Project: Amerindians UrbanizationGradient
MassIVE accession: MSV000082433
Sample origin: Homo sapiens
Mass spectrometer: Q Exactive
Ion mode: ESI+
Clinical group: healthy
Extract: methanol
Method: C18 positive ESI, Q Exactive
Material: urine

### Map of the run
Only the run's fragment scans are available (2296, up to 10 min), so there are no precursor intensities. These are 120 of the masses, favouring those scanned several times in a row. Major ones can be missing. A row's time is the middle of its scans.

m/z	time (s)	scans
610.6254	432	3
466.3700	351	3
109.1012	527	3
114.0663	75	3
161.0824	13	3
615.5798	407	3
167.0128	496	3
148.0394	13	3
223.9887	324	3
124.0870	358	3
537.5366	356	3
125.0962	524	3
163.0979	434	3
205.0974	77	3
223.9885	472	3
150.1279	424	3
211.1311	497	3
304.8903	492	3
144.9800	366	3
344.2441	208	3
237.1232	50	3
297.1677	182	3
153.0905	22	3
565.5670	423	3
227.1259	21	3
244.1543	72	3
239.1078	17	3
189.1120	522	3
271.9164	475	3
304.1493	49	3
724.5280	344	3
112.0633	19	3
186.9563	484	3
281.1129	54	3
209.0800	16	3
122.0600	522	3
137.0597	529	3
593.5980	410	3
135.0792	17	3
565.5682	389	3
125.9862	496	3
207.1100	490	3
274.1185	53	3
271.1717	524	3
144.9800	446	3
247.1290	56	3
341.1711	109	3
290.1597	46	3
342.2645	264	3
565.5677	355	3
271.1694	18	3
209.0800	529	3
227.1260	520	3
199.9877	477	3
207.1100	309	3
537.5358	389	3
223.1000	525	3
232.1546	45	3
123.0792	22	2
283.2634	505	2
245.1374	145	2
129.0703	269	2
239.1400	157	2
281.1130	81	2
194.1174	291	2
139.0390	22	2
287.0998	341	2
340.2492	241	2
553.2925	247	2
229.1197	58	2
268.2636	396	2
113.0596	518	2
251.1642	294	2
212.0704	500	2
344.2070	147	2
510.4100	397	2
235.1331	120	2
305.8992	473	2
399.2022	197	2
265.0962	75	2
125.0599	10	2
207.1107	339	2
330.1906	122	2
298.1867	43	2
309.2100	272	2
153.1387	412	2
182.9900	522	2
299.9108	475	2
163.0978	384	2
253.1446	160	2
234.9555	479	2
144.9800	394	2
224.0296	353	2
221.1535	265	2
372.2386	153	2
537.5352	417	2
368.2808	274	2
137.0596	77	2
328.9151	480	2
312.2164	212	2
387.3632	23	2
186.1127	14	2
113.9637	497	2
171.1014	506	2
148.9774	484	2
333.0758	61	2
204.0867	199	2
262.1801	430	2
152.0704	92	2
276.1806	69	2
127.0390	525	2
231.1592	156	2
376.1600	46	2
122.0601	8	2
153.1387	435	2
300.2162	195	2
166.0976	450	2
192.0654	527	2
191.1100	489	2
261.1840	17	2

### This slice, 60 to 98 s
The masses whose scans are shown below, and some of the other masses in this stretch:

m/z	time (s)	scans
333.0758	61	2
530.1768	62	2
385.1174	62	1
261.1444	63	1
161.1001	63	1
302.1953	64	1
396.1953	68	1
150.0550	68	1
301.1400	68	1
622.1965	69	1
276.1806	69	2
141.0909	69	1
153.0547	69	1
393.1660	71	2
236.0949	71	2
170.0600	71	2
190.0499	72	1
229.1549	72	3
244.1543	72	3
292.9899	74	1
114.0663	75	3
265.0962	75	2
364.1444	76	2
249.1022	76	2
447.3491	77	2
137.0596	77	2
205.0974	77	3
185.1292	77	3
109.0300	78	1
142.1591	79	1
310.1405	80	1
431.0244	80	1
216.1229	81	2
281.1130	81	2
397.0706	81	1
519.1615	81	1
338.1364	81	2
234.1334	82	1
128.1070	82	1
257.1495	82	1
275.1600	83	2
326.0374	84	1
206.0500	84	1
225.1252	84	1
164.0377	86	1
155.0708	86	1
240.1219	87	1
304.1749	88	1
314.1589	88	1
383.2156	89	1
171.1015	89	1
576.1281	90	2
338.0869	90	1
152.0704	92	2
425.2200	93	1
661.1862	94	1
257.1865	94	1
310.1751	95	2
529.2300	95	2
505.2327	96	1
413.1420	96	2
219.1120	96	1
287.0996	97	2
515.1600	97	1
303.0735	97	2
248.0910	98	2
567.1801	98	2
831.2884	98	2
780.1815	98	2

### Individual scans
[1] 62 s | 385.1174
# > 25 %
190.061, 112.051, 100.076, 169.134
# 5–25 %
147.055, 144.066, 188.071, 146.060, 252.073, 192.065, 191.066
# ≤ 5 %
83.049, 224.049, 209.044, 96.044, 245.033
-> Small ions: 144.066 C6H10NO3+, 112.051 C4H6N3O+. Candidate ion formulas, none certain: C15H21N4O6S+, score 0.42.

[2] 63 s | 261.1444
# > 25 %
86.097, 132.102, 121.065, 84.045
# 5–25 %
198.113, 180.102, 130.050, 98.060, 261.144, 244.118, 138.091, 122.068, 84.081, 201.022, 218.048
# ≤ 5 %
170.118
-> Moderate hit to gamma-Glutamylleucine, CC(C)CC(N=C(O)CCC(N)C(=O)O)C(=O)O; C11H20N2O5 as [M+H]+. The formula is firmer than the structure.
Fragment ions: 84.045: C4H6NO+; 86.097: C5H12N+; 130.050: C5H8NO3+; 132.102: C6H14NO2+; 170.118: C9H16NO2+; 198.113: C10H16NO3+; 244.118: C11H18NO5+; 261.144: precursor

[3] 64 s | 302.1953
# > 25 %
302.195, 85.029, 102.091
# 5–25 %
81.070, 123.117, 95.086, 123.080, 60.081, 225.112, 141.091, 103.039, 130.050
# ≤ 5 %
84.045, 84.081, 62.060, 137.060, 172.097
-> Level 3: CAR 8:1;O | C15H27NO5 | [M+H]+.
Fragment ions: 60.081: C3H10N+; 62.060: C2H8NO+; 81.070: C6H9+; 84.045: C4H6NO+; 84.081: C5H10N+; 85.029: C4H5O2+; 95.086: C7H11+; 102.091: C5H12NO+; 103.039: C4H7O3+; 123.080: C8H11O+; 123.117: C9H15+; 130.050: C5H8NO3+; 137.060: C8H9O2+; 141.091: C8H13O2+; 172.097: C8H14NO3+; 225.112: C12H17O4+; 302.195: precursor

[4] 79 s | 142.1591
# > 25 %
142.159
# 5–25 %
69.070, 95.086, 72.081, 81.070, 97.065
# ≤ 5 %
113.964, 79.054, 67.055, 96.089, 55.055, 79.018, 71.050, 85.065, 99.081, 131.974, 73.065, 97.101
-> Composition C9H20N+; not identified further.

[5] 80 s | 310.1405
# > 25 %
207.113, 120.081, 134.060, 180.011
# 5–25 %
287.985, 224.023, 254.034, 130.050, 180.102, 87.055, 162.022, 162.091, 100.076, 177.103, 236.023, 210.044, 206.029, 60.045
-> Best ion formula, uncertain: C14H20N3O5+.
Fragment ions: 60.045: C2H6NO+; 87.055: C3H7N2O+; 100.076: C5H10NO+; 120.081: C8H10N+; 130.050: C5H8NO3+; 134.060: C8H8NO+; 162.091: C10H12NO+; 177.103: C10H13N2O+; 180.102: C10H14NO2+; 207.113: C11H15N2O2+
Structure candidates for C14H19N3O5 [M+H]+, most likely first: 0.38 Ser-Phe-Gly, NC(CO)C(=O)NC(Cc1ccccc1)C(=O)NCC(=O)O; 0.62 not listed

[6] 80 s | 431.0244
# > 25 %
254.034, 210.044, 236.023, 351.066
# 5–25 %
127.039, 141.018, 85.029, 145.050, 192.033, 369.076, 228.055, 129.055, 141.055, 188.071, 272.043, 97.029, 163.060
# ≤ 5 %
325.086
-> Small ions: 129.055 C6H9O3+, 97.029 C5H5O2+, 85.029 C4H5O2+.

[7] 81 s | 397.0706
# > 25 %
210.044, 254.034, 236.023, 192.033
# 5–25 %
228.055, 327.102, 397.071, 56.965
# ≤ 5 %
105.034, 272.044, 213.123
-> Candidate ion formulas, none certain: C16H17N2O8S+, score 0.41.

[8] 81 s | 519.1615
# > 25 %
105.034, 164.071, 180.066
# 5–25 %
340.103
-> Candidate ion formulas, none certain: C24H27N2O11+, score 0.36.

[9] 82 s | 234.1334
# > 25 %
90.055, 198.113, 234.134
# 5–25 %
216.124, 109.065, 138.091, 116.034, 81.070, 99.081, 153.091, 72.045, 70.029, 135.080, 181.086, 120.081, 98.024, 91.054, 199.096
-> C10H20NO5+; most likely C10H19NO5 as [M+H]+. No structure assigned.
Fragment ions: 70.029: C3H4NO+; 72.045: C3H6NO+; 81.070: C6H9+; 90.055: C3H8NO2+; 91.054: C7H7+; 98.024: C4H4NO2+; 99.081: C6H11O+; 109.065: C7H9O+; 116.034: C4H6NO3+; 120.081: C8H10N+; 135.080: C9H11O+; 138.091: C8H12NO+; 153.091: C9H13O2+; 181.086: C10H13O3+; 198.113: C10H16NO3+; 199.096: C10H15O4+; 216.124: C10H18NO4+; 234.134: precursor
Structure candidates for C10H19NO5 [M+H]+, most likely first: 0.22 CC(O)C(C)(C)C(O)C(=O)NCCC(=O)O; 0.09 CC(C)(CCO)C(O)C(=O)NCCC(=O)O; 0.69 not listed

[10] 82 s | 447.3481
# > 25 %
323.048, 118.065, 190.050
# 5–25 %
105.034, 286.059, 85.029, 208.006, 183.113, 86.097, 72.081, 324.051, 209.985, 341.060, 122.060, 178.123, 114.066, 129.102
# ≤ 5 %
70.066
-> Small ions: 129.102 C6H13N2O+, 118.065 C8H8N+, 86.097 C5H12N+, 85.029 C4H5O2+, 72.081 C4H10N+.

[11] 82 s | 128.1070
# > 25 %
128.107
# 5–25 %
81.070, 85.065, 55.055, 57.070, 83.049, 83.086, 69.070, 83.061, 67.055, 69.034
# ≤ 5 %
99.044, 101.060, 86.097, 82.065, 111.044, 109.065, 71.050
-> C7H14NO+; most likely C7H13NO as [M+H]+. No structure assigned.
Fragment ions: 55.055: C4H7+; 57.070: C4H9+; 67.055: C5H7+; 69.034: C4H5O+; 69.070: C5H9+; 71.050: C4H7O+; 81.070: C6H9+; 82.065: C5H8N+; 83.049: C5H7O+; 83.086: C6H11+; 85.065: C5H9O+; 86.097: C5H12N+; 128.107: precursor
Structure candidates for C7H13NO [M+H]+, most likely first: 0.11 3-quinuclidinol, OC1CN2CCC1CC2; 0.03 1-amino-5-methylhex-4-en-3-one, CC(C)=CC(=O)CCN; 0.86 not listed

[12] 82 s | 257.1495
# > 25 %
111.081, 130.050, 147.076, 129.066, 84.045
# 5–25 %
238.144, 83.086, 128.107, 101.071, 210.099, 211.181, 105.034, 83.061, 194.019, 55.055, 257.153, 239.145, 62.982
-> C12H21N2O4+; most likely C12H20N2O4 as [M+H]+. No structure assigned.
Fragment ions: 55.055: C4H7+; 83.061: C4H7N2+; 83.086: C6H11+; 84.045: C4H6NO+; 101.071: C4H9N2O+; 105.034: C7H5O+; 111.081: C7H11O+; 128.107: C7H14NO+; 129.066: C5H9N2O2+; 130.050: C5H8NO3+; 147.076: C5H11N2O3+; 210.099: C10H14N2O3+•; 257.153: precursor
Structure candidates for C12H20N2O4 [M+H]+, most likely first: 0.17 N(2)-[(2E)-3-methylhex-2-enoyl]-glutamine, CCCC(C)=CC(=O)NC(CCC(N)=O)C(=O)O; 0.06 5-amino-2-(hept-2-enoylamino)-5-oxopentanoic acid, CCCCC=CC(=O)NC(CCC(N)=O)C(=O)O (in silico); 0.77 not listed

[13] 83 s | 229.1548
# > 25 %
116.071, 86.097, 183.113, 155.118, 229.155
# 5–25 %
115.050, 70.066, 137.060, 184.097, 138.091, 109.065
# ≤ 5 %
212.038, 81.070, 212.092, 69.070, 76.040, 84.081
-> C11H21N2O3+; most likely C11H20N2O3 as [M+H]+. No structure assigned. Class: Carboxylic acids and derivatives.
Fragment ions: 69.070: C5H9+; 70.066: C4H8N+; 76.040: C2H6NO2+; 81.070: C6H9+; 84.081: C5H10N+; 86.097: C5H12N+; 109.065: C7H9O+; 115.050: C4H7N2O2+; 116.071: C5H10NO2+; 137.060: C8H9O2+; 138.091: C8H12NO+; 155.118: C8H15N2O+; 183.113: C9H15N2O2+; 184.097: C9H14NO3+; 229.155: precursor

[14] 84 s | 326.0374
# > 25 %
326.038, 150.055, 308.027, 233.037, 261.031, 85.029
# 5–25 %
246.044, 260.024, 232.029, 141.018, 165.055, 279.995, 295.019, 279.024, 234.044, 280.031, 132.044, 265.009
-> [M+H]+ of C11H11N5O3S2, probably Urothion, CSc1c(C(O)CO)sc2nc3nc(N)[nH]c(=O)c3nc12.
Fragment ions: 85.029: C4H5O2+; 132.044: C8H6NO+; 150.055: C8H8NO2+; 232.029: C9H6N5OS+; 233.037: C9H7N5OS+•; 234.044: C9H8N5OS+; 246.044: C10H8N5OS+; 260.024: C10H6N5O2S+; 261.031: C10H7N5O2S+•; 279.024: C10H9N5OS2+•; 279.995: C9H6N5O2S2+; 280.031: C10H10N5OS2+; 295.019: C10H9N5O2S2+•; 308.027: C11H10N5O2S2+; 326.038: precursor
Structure candidates for C11H11N5O3S2 [M+H]+, most likely first: 0.77 Urothion, CSc1c(C(O)CO)sc2nc3nc(N)[nH]c(=O)c3nc12; 0.23 not listed

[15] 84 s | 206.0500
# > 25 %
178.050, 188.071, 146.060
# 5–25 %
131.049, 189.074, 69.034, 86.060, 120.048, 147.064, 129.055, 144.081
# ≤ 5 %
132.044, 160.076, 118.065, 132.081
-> Likely calcium adduct ion: CaC6H15N2OCl+.

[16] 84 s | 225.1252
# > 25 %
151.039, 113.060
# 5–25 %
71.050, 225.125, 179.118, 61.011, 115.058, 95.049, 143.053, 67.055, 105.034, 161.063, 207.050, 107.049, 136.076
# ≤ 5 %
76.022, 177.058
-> C11H17N2O3+; most likely C11H16N2O3 as [M+H]+. No structure assigned.
Fragment ions: 67.055: C5H7+; 71.050: C4H7O+; 95.049: C6H7O+; 105.034: C7H5O+; 107.049: C7H7O+; 113.060: C6H9O2+; 136.076: C8H10NO+; 151.039: C8H7O3+; 179.118: C10H15N2O+; 225.125: precursor

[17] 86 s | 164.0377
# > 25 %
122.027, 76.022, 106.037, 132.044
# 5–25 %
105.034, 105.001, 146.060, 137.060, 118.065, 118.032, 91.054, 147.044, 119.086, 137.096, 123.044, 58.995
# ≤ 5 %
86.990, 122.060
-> Tentatively N-acetyl-l-cysteine, CC(=O)NC(CS)C(=O)O or a related isomer (C5H9NO3S, [M+H]+).
Fragment ions: 58.995: C2H3S+; 76.022: C2H6NS+; 86.990: C3H3OS+; 105.001: C3H5O2S+; 118.032: C4H8NOS+; 122.027: C3H8NO2S+
Structure candidates for C5H9NO3S [M+H]+, most likely first: 0.41 N-acetyl-l-cysteine, CC(=O)NC(CS)C(=O)O; 0.59 not listed

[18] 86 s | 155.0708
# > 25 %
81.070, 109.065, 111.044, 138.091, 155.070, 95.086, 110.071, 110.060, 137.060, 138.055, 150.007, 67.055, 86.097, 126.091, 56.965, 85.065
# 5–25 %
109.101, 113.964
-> Losses from the precursor: H2O to 137.060, CH2O2 to 109.065, C2H2O3 to 81.070. Small ions: 110.071 C5H8N3+, 95.086 C7H11+, 85.065 C5H9O+, 81.070 C6H9+, 67.055 C5H7+. Commonly read as 110.071 (histidine immonium), though other structures fit.

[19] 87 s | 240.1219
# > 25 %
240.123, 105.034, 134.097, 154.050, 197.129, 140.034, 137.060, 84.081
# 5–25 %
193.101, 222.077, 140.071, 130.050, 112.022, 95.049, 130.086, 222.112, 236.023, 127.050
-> Best ion formula, uncertain: C12H18NO4+. A better scan would help confirm this.
Fragment ions: 84.081: C5H10N+; 95.049: C6H7O+; 105.034: C7H5O+; 130.050: C5H8NO3+; 130.086: C6H12NO2+; 134.097: C9H12N+; 137.060: C8H9O2+; 140.034: C6H6NO3+; 140.071: C7H10NO2+; 154.050: C7H8NO3+; 222.112: C12H16NO3+; 240.123: precursor

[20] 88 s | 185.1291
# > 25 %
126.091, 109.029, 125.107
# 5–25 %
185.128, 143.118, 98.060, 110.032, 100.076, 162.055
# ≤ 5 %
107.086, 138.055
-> Tentatively N-[3-(2-oxopyrrolidin-1-yl)propyl]acetamide, CC(=O)NCCCN1CCCC1=O (C9H16N2O2, [M+H]+).
Fragment ions: 98.060: C5H8NO+; 100.076: C5H10NO+; 107.086: C8H11+; 125.107: C7H13N2+; 126.091: C7H12NO+; 143.118: C7H15N2O+; 185.128: precursor
Structure candidates for C9H16N2O2 [M+H]+, most likely first: 0.53 N-[3-(2-oxopyrrolidin-1-yl)propyl]acetamide, CC(=O)NCCCN1CCCC1=O; 0.47 not listed

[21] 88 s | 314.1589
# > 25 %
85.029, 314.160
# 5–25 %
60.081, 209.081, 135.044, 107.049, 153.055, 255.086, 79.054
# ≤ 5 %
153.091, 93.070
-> C15H24NO6+; most likely C15H23NO6 as [M+H]+. No structure assigned.
Fragment ions: 60.081: C3H10N+; 79.054: C6H7+; 85.029: C4H5O2+; 93.070: C7H9+; 107.049: C7H7O+; 135.044: C8H7O2+; 153.055: C8H9O3+; 153.091: C9H13O2+; 209.081: C11H13O4+; 255.086: C12H15O6+; 314.160: precursor

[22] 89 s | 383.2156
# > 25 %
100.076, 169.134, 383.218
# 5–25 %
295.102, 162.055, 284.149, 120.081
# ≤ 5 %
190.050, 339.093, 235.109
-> Best ion formula, uncertain: C19H31N2O6+.
Fragment ions: 100.076: C5H10NO+; 120.081: C8H10N+; 162.055: C9H8NO2+; 169.134: C9H17N2O+; 190.050: C10H8NO3+; 235.109: C12H15N2O3+; 284.149: C14H22NO5+; 383.218: precursor

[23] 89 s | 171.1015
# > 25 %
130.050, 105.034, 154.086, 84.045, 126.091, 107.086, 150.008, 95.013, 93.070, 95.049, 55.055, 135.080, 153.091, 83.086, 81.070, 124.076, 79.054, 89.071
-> C9H15O3+; most likely C9H14O3 as [M+H]+. No structure assigned.
Fragment ions: 55.055: C4H7+; 79.054: C6H7+; 81.070: C6H9+; 83.086: C6H11+; 93.070: C7H9+; 95.049: C6H7O+; 105.034: C7H5O+; 107.086: C8H11+; 135.080: C9H11O+; 153.091: C9H13O2+

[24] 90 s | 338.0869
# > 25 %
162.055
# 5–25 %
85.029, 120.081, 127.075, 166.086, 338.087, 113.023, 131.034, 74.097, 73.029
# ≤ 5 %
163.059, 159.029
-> C15H16NO8+; most likely C15H15NO8 as [M+H]+. No structure assigned. Class: Organooxygen compounds.
Fragment ions: 73.029: C3H5O2+; 85.029: C4H5O2+; 113.023: C5H5O3+; 120.081: C8H10N+; 127.075: C7H11O2+; 131.034: C5H7O4+; 159.029: C6H7O5+; 162.055: C9H8NO2+; 166.086: C9H12NO2+; 338.087: precursor

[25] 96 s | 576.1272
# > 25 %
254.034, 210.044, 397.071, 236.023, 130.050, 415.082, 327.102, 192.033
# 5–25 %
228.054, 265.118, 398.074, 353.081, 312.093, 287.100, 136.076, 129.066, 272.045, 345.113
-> Small ions: 130.050 C5H8NO3+, 129.066 C5H9N2O2+.

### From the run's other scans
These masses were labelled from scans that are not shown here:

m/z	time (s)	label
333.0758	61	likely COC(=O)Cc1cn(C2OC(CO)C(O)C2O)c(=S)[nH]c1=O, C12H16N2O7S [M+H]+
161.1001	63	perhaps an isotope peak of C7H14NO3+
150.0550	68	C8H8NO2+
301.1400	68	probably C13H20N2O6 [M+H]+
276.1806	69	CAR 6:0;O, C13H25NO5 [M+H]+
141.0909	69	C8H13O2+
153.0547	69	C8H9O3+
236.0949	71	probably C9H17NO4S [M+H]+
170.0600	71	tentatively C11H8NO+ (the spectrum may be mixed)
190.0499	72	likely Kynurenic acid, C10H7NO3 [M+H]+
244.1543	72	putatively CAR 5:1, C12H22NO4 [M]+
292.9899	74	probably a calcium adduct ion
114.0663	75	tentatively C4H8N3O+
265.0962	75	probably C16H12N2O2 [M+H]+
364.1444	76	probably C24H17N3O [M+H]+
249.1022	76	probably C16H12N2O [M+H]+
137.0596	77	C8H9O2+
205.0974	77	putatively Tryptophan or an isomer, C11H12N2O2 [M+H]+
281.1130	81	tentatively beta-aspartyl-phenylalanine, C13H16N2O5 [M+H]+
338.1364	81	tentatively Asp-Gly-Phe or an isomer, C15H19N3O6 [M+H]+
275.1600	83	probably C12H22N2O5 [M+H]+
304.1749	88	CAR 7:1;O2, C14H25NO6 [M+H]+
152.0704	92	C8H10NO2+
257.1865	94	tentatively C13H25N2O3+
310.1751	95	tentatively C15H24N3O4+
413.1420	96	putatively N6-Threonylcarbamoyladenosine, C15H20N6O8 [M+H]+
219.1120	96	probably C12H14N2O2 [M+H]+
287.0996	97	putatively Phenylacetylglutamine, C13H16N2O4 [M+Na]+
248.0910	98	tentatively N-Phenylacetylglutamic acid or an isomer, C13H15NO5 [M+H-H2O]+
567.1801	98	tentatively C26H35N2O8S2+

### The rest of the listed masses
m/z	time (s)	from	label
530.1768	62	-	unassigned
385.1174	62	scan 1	unassigned
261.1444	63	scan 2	tentatively gamma-Glutamylleucine or an isomer, C11H20N2O5 [M+H]+
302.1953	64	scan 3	CAR 8:1;O, C15H27NO5 [M+H]+
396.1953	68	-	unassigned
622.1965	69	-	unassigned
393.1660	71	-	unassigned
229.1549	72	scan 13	probably C11H20N2O3 [M+H]+
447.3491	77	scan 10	unassigned
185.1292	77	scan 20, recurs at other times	tentatively N-[3-(2-oxopyrrolidin-1-yl)propyl]acetamide, C9H16N2O2 [M+H]+ (perhaps background, or a peak's tail)
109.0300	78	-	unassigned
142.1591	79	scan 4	probably C9H20N+
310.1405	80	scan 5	tentatively C14H20N3O5+
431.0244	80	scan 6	unassigned
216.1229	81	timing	probably [M+H-H2O]+ of the molecule that gives 234.1334 (C10H19NO5)
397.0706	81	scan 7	unassigned
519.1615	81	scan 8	unassigned
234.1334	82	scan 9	probably C10H19NO5 [M+H]+
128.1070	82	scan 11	probably C7H13NO [M+H]+
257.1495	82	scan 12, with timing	probably [M+H-H2O]+ of the molecule that gives 275.1600 (C12H22N2O5)
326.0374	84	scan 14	likely Urothion, C11H11N5O3S2 [M+H]+
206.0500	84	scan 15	probably a calcium adduct ion
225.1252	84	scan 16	probably C11H16N2O3 [M+H]+
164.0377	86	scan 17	tentatively N-acetyl-l-cysteine or an isomer, C5H9NO3S [M+H]+
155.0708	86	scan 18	unassigned
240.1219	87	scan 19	tentatively C12H18NO4+
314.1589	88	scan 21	probably C15H23NO6 [M+H]+
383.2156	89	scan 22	tentatively C19H31N2O6+
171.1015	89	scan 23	probably C9H14O3 [M+H]+
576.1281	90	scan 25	unassigned
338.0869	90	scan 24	probably C15H15NO8 [M+H]+
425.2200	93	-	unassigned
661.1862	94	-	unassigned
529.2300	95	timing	probably [2M+H]+ of the molecule that gives 287.0996 (putatively Phenylacetylglutamine)
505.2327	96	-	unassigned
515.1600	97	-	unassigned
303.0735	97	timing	probably [M+K]+ of the molecule that gives 287.0996 (putatively Phenylacetylglutamine)
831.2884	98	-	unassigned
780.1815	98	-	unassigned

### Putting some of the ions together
- At 82 s, 2 masses probably come from one molecule, C10H19NO5: 234.1334 [M+H]+ and 216.1229 [M+H-H2O]+.
- At 83 s, 2 masses probably come from one molecule, C12H22N2O5: 275.1600 [M+H]+ and 257.1495 [M+H-H2O]+.
- At 97 s, 3 masses probably come from one molecule, putatively Phenylacetylglutamine (C13H16N2O4): 287.0996 [M+Na]+, 303.0735 [M+K]+ and 529.2300 [2M+H]+.